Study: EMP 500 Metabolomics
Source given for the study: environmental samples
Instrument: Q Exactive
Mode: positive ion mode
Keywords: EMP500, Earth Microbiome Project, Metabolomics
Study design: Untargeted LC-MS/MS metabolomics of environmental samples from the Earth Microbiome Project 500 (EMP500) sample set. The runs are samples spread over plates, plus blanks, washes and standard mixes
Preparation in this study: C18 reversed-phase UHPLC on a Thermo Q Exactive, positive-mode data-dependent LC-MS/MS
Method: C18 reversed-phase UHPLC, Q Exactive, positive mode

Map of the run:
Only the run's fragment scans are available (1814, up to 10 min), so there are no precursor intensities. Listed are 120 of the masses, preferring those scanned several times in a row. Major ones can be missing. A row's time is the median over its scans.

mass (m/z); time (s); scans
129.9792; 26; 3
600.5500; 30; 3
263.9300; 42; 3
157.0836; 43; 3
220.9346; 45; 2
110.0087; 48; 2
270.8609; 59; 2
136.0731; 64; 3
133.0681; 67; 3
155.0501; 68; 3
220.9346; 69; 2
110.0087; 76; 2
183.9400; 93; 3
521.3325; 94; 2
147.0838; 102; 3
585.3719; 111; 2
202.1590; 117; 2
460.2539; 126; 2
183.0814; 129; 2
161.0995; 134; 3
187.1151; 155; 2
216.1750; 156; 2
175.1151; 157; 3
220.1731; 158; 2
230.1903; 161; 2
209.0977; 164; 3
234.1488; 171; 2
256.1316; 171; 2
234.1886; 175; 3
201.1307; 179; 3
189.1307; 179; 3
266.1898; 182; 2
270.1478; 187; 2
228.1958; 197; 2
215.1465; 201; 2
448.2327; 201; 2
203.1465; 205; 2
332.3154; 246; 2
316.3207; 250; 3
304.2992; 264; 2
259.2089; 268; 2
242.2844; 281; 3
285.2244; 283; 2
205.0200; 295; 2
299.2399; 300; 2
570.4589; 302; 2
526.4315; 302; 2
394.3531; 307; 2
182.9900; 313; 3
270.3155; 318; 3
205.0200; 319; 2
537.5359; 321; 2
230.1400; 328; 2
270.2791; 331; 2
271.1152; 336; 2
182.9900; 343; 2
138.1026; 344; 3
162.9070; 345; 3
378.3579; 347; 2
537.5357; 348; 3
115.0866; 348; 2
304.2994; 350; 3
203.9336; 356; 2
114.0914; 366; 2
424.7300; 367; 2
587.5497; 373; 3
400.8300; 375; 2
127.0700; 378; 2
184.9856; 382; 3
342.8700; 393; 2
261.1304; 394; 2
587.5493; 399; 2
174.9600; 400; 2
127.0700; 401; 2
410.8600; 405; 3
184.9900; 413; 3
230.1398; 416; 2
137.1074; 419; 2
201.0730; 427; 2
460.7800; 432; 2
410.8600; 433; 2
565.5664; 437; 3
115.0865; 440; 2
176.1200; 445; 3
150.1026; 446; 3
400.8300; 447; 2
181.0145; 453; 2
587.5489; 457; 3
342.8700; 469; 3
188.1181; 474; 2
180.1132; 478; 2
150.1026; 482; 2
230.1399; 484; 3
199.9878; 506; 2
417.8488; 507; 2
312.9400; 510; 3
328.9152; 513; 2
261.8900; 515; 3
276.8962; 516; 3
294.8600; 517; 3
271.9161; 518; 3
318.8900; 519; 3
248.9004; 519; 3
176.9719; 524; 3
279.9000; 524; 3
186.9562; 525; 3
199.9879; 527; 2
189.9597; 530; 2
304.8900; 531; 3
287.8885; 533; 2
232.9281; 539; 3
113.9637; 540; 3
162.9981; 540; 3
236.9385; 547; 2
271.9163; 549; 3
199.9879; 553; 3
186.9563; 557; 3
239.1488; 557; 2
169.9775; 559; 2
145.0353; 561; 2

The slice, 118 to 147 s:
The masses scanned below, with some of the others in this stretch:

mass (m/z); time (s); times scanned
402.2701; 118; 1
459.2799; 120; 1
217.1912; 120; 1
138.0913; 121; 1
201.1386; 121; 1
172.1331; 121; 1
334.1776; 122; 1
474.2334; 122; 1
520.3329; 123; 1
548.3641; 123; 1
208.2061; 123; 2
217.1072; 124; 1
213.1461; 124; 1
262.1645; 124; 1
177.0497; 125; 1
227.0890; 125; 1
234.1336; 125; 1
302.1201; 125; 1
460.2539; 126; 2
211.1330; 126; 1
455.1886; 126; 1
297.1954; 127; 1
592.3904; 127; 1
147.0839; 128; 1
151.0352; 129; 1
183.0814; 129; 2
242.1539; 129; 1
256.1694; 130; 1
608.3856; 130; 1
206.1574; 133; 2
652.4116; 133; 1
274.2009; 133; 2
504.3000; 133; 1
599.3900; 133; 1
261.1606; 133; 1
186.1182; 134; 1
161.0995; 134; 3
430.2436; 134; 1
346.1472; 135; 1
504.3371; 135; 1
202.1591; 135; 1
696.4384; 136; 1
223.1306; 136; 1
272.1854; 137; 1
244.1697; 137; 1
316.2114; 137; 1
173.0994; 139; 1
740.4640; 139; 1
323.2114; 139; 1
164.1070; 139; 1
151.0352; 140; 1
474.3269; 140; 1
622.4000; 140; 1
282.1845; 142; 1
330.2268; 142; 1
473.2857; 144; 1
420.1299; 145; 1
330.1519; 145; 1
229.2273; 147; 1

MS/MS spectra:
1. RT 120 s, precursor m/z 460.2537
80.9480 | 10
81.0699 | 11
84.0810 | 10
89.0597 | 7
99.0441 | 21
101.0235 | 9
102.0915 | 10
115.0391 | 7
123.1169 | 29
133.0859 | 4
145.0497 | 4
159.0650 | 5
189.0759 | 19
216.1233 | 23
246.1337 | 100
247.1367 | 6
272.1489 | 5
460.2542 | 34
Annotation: C22H38NO9+; most likely C22H37NO9 as [M+H]+. No structure assigned.
Ranked candidates for C22H37NO9 [M+H]+: COC(=O)CCC(=O)OC1CC(C)(C)N(CCOC(=O)CCC(=O)OCCO)C(C)(C)C1 (in silico): 20%; something else: 80%
Peaks: 81.0699 C6H9+; 84.0810 C5H10N+; 89.0597 C4H9O2+; 99.0441 C5H7O2+; 101.0235 C4H5O3+; 102.0915 C5H12NO+; 115.0391 C5H7O3+; 123.1169 C9H15+; 159.0650 C7H11O4+; 189.0759 C8H13O5+; 216.1233 C10H18NO4+; 246.1337 C11H20NO5+; 272.1489 C13H22NO5+; 460.2542 precursor

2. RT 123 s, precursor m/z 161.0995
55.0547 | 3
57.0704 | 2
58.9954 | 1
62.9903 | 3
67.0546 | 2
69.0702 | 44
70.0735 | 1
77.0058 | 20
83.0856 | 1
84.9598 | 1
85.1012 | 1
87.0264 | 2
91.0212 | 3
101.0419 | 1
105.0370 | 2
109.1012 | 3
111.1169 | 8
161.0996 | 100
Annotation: C8H17OS+; most likely C8H16OS as [M+H]+. No structure assigned.
Ranked candidates for C8H16OS [M+H]+: 1-sulfinyloctane, CCCCCCCC=S=O: 22%; 3-butyl-1-oxido-2,3,4,5-tetrahydrothiophen-1-ium, CCCCC1CC[S+]([O-])C1: 4%; 2,4,6-trimethylthiane 1-oxide, CC1CC(C)S(=O)C(C)C1: 4%; something else: 70%
Peaks: 55.0547 C4H7+; 57.0704 C4H9+; 62.9903 CH3OS+; 67.0546 C5H7+; 69.0702 C5H9+; 77.0058 C2H5OS+; 87.0264 C4H7S+; 91.0212 C3H7OS+; 105.0370 C4H9OS+; 109.1012 C8H13+; 111.1169 C8H15+; 161.0996 precursor

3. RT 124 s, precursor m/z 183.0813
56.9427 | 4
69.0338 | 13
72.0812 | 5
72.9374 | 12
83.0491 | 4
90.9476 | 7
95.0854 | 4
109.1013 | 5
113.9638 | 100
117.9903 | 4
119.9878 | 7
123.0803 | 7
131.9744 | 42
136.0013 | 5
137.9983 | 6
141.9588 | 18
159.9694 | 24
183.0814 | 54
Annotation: The ion is C8H16NaOS+. Another ion of the same compound would help confirm this. Much of the strong signal is not assigned to this ion.

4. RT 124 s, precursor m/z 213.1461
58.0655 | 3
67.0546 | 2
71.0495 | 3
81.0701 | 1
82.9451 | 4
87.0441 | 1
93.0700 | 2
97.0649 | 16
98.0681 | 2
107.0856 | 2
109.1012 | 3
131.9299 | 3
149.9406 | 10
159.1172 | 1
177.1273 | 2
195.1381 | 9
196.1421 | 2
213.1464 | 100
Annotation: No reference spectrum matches. No formula scored well.

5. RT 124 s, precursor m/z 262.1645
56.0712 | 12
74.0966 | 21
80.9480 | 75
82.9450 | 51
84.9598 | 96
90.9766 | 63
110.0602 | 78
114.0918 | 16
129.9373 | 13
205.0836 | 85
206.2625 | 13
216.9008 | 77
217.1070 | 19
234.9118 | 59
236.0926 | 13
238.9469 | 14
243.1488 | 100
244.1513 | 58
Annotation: Ion formula probably C12H24NO5+. This scan alone may not settle the call.

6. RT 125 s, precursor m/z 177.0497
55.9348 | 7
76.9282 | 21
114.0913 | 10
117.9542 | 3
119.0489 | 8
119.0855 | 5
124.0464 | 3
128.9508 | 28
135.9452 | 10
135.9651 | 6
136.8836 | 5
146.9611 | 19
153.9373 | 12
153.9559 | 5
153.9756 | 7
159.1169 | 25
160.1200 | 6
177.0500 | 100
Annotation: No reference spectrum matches. No formula scored well.

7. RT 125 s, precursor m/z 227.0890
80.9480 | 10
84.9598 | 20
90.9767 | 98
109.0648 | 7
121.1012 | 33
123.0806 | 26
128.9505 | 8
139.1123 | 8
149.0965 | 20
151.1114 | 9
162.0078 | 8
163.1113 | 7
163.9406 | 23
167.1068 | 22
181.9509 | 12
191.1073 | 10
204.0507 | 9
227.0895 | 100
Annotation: Ion formula probably C9H16NaO5+. Another ion of the same compound would help confirm this. Much of the strong signal is not assigned to this ion.

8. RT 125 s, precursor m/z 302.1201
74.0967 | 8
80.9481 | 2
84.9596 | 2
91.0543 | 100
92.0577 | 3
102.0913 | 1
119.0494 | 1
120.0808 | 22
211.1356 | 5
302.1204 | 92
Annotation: Ion formula probably C11H21NNaO7+. Another ion of the same compound would help confirm this.
Peaks: 74.0967 C4H12N+; 91.0543 C7H7+; 120.0808 C8H10N+; 302.1204 precursor

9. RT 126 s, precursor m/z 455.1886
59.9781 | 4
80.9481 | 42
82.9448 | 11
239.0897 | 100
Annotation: Ion formula probably C20H32NaO10+.
Peaks: 239.0897 C10H16NaO5+

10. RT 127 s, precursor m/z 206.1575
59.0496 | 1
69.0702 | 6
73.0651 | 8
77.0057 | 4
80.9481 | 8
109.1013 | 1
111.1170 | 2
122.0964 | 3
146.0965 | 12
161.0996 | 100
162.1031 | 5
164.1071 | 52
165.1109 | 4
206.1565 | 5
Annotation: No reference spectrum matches. No formula scored well. Precursor loses C2H7N to 161.0996. Small ions: 73.0651 C4H9O+.

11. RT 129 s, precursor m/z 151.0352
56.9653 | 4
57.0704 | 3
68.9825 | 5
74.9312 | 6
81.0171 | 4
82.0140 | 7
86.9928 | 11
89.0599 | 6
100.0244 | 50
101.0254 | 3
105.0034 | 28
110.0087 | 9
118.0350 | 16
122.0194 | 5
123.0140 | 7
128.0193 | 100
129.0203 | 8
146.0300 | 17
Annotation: Likely magnesium adduct ion: MgC5H7N2O2+.

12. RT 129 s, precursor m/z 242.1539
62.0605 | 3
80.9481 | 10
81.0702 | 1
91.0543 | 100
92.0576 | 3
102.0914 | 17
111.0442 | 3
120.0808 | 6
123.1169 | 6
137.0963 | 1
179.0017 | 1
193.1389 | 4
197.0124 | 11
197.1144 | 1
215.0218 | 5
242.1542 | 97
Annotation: Ion formula probably C16H20NO+. Another ion of the same compound would help confirm this.
Peaks: 91.0543 C7H7+; 102.0914 C5H12NO+; 120.0808 C8H10N+; 123.1169 C9H15+; 242.1542 precursor

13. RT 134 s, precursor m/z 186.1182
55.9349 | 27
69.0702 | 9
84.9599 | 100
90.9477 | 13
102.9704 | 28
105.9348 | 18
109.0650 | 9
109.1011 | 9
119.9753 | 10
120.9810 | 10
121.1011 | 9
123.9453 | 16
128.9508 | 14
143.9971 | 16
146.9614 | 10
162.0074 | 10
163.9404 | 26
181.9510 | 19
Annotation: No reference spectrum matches. No formula scored well. Small ions: 109.1011 C8H13+.

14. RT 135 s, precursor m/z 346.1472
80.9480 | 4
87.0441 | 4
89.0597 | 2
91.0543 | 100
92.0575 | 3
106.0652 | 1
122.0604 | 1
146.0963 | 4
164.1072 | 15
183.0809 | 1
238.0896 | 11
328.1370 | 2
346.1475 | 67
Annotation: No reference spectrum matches. Ranked ion formulas (unconfirmed): C19H24NO3S+, score 0.88. The first would be C19H23NO3S as [M+H]+. Under C19H24NO3S+: fragment formulas: 238.0896 C12H16NO2S+, 164.1072 C10H14NO+, 91.0543 C7H7+, 87.0441 C4H7O2+.

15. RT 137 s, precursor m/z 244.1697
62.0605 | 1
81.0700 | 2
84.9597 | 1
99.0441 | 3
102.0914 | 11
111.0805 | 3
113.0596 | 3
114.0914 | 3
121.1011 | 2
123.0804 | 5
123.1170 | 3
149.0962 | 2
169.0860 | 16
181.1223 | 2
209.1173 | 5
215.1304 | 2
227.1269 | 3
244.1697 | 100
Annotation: Ion formula probably C16H22NO+.
Peaks: 62.0605 C2H8NO+; 81.0700 C6H9+; 102.0914 C5H12NO+; 111.0805 C7H11O+; 114.0914 C6H12NO+; 121.1011 C9H13+; 123.0804 C8H11O+; 123.1170 C9H15+; 149.0962 C10H13O+; 215.1304 C14H17NO+•; 244.1697 precursor

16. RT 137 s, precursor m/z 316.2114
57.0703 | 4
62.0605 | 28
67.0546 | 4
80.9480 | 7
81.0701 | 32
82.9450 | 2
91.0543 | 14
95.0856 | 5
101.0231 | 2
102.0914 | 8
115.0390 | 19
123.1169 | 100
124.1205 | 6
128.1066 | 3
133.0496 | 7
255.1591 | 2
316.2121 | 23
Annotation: C16H30NO5+; most likely C16H29NO5 as [M+H]+. No structure assigned. Class: Fatty Acyls.
Ranked candidates for C16H29NO5 [M+H]+: COC(=O)CCC(=O)OC1CC(C)(C)N(CCO)C(C)(C)C1 (in silico): 16%; COC(=O)CCC(=O)OCCN1C(C)(C)CC(O)CC1(C)C: 6%; something else: 78%
Peaks: 62.0605 C2H8NO+; 81.0701 C6H9+; 91.0543 C7H7+; 95.0856 C7H11+; 102.0914 C5H12NO+; 115.0390 C5H7O3+; 123.1169 C9H15+; 133.0496 C5H9O4+; 316.2121 precursor

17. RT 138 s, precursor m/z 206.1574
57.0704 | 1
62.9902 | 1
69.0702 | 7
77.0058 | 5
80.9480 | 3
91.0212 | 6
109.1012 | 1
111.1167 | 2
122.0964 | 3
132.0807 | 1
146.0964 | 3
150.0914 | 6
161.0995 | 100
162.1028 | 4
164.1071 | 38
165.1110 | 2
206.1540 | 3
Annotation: Ion formula probably C10H24NOS+. Another ion of the same compound would help confirm this.
Peaks: 69.0702 C5H9+; 77.0058 C2H5OS+; 91.0212 C3H7OS+; 161.0995 C8H17OS+

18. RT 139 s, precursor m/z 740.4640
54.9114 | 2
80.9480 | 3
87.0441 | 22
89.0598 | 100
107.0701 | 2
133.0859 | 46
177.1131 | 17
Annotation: [M+NH4]+ of C32H66O17, probably HO-PEG16-OH, OCCOCCOCCOCCOCCOCCOCCOCCOCCOCCOCCOCCOCCOCCOCCOCCO. Class: Organooxygen compounds.
Ranked candidates for C32H66O17 [M+NH4]+: HO-PEG16-OH, OCCOCCOCCOCCOCCOCCOCCOCCOCCOCCOCCOCCOCCOCCOCCOCCO: 84%; something else: 16%
Peaks: 87.0441 C4H7O2+; 89.0598 C4H9O2+; 133.0859 C6H13O3+; 177.1131 C8H17O4+

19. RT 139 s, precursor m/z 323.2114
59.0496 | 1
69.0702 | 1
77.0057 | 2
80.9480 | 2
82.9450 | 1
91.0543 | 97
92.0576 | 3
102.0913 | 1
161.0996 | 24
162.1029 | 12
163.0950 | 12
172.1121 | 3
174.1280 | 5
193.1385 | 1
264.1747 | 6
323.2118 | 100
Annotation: [M+H]+ of C21H26N2O; a weak lead is N-[(1-benzyl-4-phenylpiperidin-4-yl)methyl]acetamide, CC(=O)NCC1(c2ccccc2)CCN(Cc2ccccc2)CC1 or something close to it. Class: Piperidines.
Ranked candidates for C21H26N2O [M+H]+: N-[(1-benzyl-4-phenylpiperidin-4-yl)methyl]acetamide, CC(=O)NCC1(c2ccccc2)CCN(Cc2ccccc2)CC1: 39%; CCC(=O)N(c1ccccc1)C1CCN(Cc2ccccc2)CC1: 4%; something else: 57%
Peaks: 91.0543 C7H7+; 174.1280 C12H16N+; 264.1747 C19H22N+; 323.2118 precursor

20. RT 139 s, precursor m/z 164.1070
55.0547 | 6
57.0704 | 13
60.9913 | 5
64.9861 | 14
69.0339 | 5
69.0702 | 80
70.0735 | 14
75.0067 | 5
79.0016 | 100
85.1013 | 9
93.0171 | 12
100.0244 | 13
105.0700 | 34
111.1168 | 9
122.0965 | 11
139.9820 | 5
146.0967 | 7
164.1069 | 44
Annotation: C10H14NO+; most likely C10H13NO as [M+H]+. No structure assigned.

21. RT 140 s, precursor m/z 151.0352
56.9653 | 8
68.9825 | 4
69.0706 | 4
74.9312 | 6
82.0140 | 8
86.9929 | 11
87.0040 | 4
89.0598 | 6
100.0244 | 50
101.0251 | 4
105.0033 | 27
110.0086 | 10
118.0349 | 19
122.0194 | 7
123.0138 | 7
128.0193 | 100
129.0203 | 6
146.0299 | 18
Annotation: Likely magnesium adduct ion: MgC5H7N2O2+. This scan alone may not settle the call.

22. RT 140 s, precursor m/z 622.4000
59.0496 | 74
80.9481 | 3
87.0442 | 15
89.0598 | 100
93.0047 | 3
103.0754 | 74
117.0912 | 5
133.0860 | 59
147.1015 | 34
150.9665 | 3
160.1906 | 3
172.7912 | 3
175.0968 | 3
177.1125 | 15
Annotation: [M+NH4]+ of C27H56O14; best candidate, uncertain: COCCOCCOCCOCCOCCOCCOCCOCCOCCOCCOCCOCCOCCO. Class: Organooxygen compounds.
Ranked candidates for C27H56O14 [M+NH4]+: COCCOCCOCCOCCOCCOCCOCCOCCOCCOCCOCCOCCOCCO: 65%; something else: 35%
Peaks: 59.0496 C3H7O+; 87.0442 C4H7O2+; 89.0598 C4H9O2+; 103.0754 C5H11O2+; 117.0912 C6H13O2+; 133.0860 C6H13O3+; 147.1015 C7H15O3+; 177.1125 C8H17O4+

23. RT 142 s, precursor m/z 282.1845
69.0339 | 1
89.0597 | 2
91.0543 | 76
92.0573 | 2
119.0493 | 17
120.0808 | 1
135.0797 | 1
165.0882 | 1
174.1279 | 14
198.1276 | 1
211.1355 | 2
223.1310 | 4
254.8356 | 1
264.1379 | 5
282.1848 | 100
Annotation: Ion formula probably C19H24NO+.
Peaks: 91.0543 C7H7+; 119.0493 C8H7O+; 174.1279 C12H16N+; 282.1848 precursor

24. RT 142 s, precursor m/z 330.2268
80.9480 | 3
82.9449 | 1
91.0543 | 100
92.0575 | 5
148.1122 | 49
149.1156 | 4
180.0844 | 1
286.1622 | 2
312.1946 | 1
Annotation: Ion formula probably C17H32NO5+.
Peaks: 91.0543 C7H7+; 148.1122 C10H14N+

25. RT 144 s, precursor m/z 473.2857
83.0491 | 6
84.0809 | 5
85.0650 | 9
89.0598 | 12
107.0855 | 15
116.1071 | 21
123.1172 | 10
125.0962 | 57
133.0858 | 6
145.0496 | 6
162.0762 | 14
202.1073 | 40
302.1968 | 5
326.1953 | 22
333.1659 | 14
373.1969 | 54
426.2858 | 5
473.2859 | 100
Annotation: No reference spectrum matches. Ranked ion formulas (unconfirmed): C23H41N2O8+, score 0.17. Small ions: 123.1172 C9H15+, 107.0855 C8H11+, 89.0598 C4H9O2+, 84.0809 C5H10N+.

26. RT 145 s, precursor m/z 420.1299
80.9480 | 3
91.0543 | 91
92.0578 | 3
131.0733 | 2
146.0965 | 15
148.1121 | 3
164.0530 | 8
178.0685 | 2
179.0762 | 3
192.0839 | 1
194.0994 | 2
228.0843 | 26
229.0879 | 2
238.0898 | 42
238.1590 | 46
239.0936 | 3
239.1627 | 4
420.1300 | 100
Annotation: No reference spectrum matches. Ranked ion formulas (unconfirmed): C21H26NO4S2+, score 0.33. Small ions: 146.0965 C10H12N+, 91.0543 C7H7+.

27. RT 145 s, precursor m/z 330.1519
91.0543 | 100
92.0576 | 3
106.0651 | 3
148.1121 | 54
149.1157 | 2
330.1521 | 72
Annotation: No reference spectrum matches. No formula scored well. Small ions: 148.1121 C10H14N+, 91.0543 C7H7+.

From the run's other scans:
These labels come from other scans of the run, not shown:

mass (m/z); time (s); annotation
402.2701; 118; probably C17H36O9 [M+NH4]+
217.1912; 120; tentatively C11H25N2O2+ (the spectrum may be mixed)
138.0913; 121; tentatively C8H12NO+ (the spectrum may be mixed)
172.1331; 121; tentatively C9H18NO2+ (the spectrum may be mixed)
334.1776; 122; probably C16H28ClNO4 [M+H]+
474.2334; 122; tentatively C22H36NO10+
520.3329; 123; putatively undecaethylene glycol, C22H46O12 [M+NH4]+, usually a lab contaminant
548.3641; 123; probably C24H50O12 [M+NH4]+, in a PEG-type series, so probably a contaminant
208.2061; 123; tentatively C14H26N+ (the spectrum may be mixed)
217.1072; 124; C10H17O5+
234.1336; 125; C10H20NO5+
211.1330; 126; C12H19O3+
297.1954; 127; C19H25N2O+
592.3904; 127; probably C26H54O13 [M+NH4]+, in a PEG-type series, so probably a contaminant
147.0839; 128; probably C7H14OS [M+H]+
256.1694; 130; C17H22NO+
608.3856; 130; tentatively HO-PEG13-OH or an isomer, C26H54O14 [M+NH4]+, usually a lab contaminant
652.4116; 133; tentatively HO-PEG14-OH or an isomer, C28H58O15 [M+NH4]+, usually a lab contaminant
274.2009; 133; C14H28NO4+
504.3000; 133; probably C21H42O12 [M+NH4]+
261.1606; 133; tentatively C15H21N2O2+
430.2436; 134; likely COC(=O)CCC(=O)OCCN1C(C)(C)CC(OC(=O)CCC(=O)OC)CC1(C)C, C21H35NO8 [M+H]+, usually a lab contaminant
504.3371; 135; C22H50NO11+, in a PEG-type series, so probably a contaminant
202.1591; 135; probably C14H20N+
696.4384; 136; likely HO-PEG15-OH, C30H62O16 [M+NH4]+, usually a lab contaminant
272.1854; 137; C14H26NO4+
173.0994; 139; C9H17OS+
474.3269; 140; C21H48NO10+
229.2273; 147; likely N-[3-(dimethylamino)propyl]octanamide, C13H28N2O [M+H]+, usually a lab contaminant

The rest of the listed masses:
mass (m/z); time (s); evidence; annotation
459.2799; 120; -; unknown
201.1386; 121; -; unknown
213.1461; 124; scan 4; unknown
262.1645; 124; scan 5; tentatively C12H24NO5+
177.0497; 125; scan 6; unknown
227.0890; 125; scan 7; tentatively C9H16NaO5+ (the spectrum may be mixed)
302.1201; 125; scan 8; tentatively C11H21NNaO7+
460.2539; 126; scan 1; probably C22H37NO9 [M+H]+
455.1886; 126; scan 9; tentatively C20H32NaO10+
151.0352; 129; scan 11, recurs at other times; probably a magnesium adduct ion (perhaps background, or a peak's tail)
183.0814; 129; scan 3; probably C8H16NaOS+ (the spectrum may be mixed)
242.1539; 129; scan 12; tentatively C16H20NO+
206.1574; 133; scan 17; tentatively C10H24NOS+
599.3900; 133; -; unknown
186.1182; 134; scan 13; unknown
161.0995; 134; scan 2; probably C8H16OS [M+H]+
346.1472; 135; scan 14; unknown
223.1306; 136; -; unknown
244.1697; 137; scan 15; tentatively C16H22NO+
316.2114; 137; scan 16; probably C16H29NO5 [M+H]+
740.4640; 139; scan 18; likely HO-PEG16-OH, C32H66O17 [M+NH4]+, usually a lab contaminant
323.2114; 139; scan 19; tentatively N-[(1-benzyl-4-phenylpiperidin-4-yl)methyl]acetamide or an isomer, C21H26N2O [M+H]+
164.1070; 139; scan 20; probably C10H13NO [M+H]+
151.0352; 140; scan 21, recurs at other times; probably a magnesium adduct ion (perhaps background, or a peak's tail)
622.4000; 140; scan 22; tentatively COCCOCCOCCOCCOCCOCCOCCOCCOCCOCCOCCOCCOCCO, C27H56O14 [M+NH4]+, usually a lab contaminant
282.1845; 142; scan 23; tentatively C19H24NO+
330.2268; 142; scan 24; tentatively C17H32NO5+
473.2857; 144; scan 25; unknown
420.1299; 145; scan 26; unknown
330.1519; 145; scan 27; unknown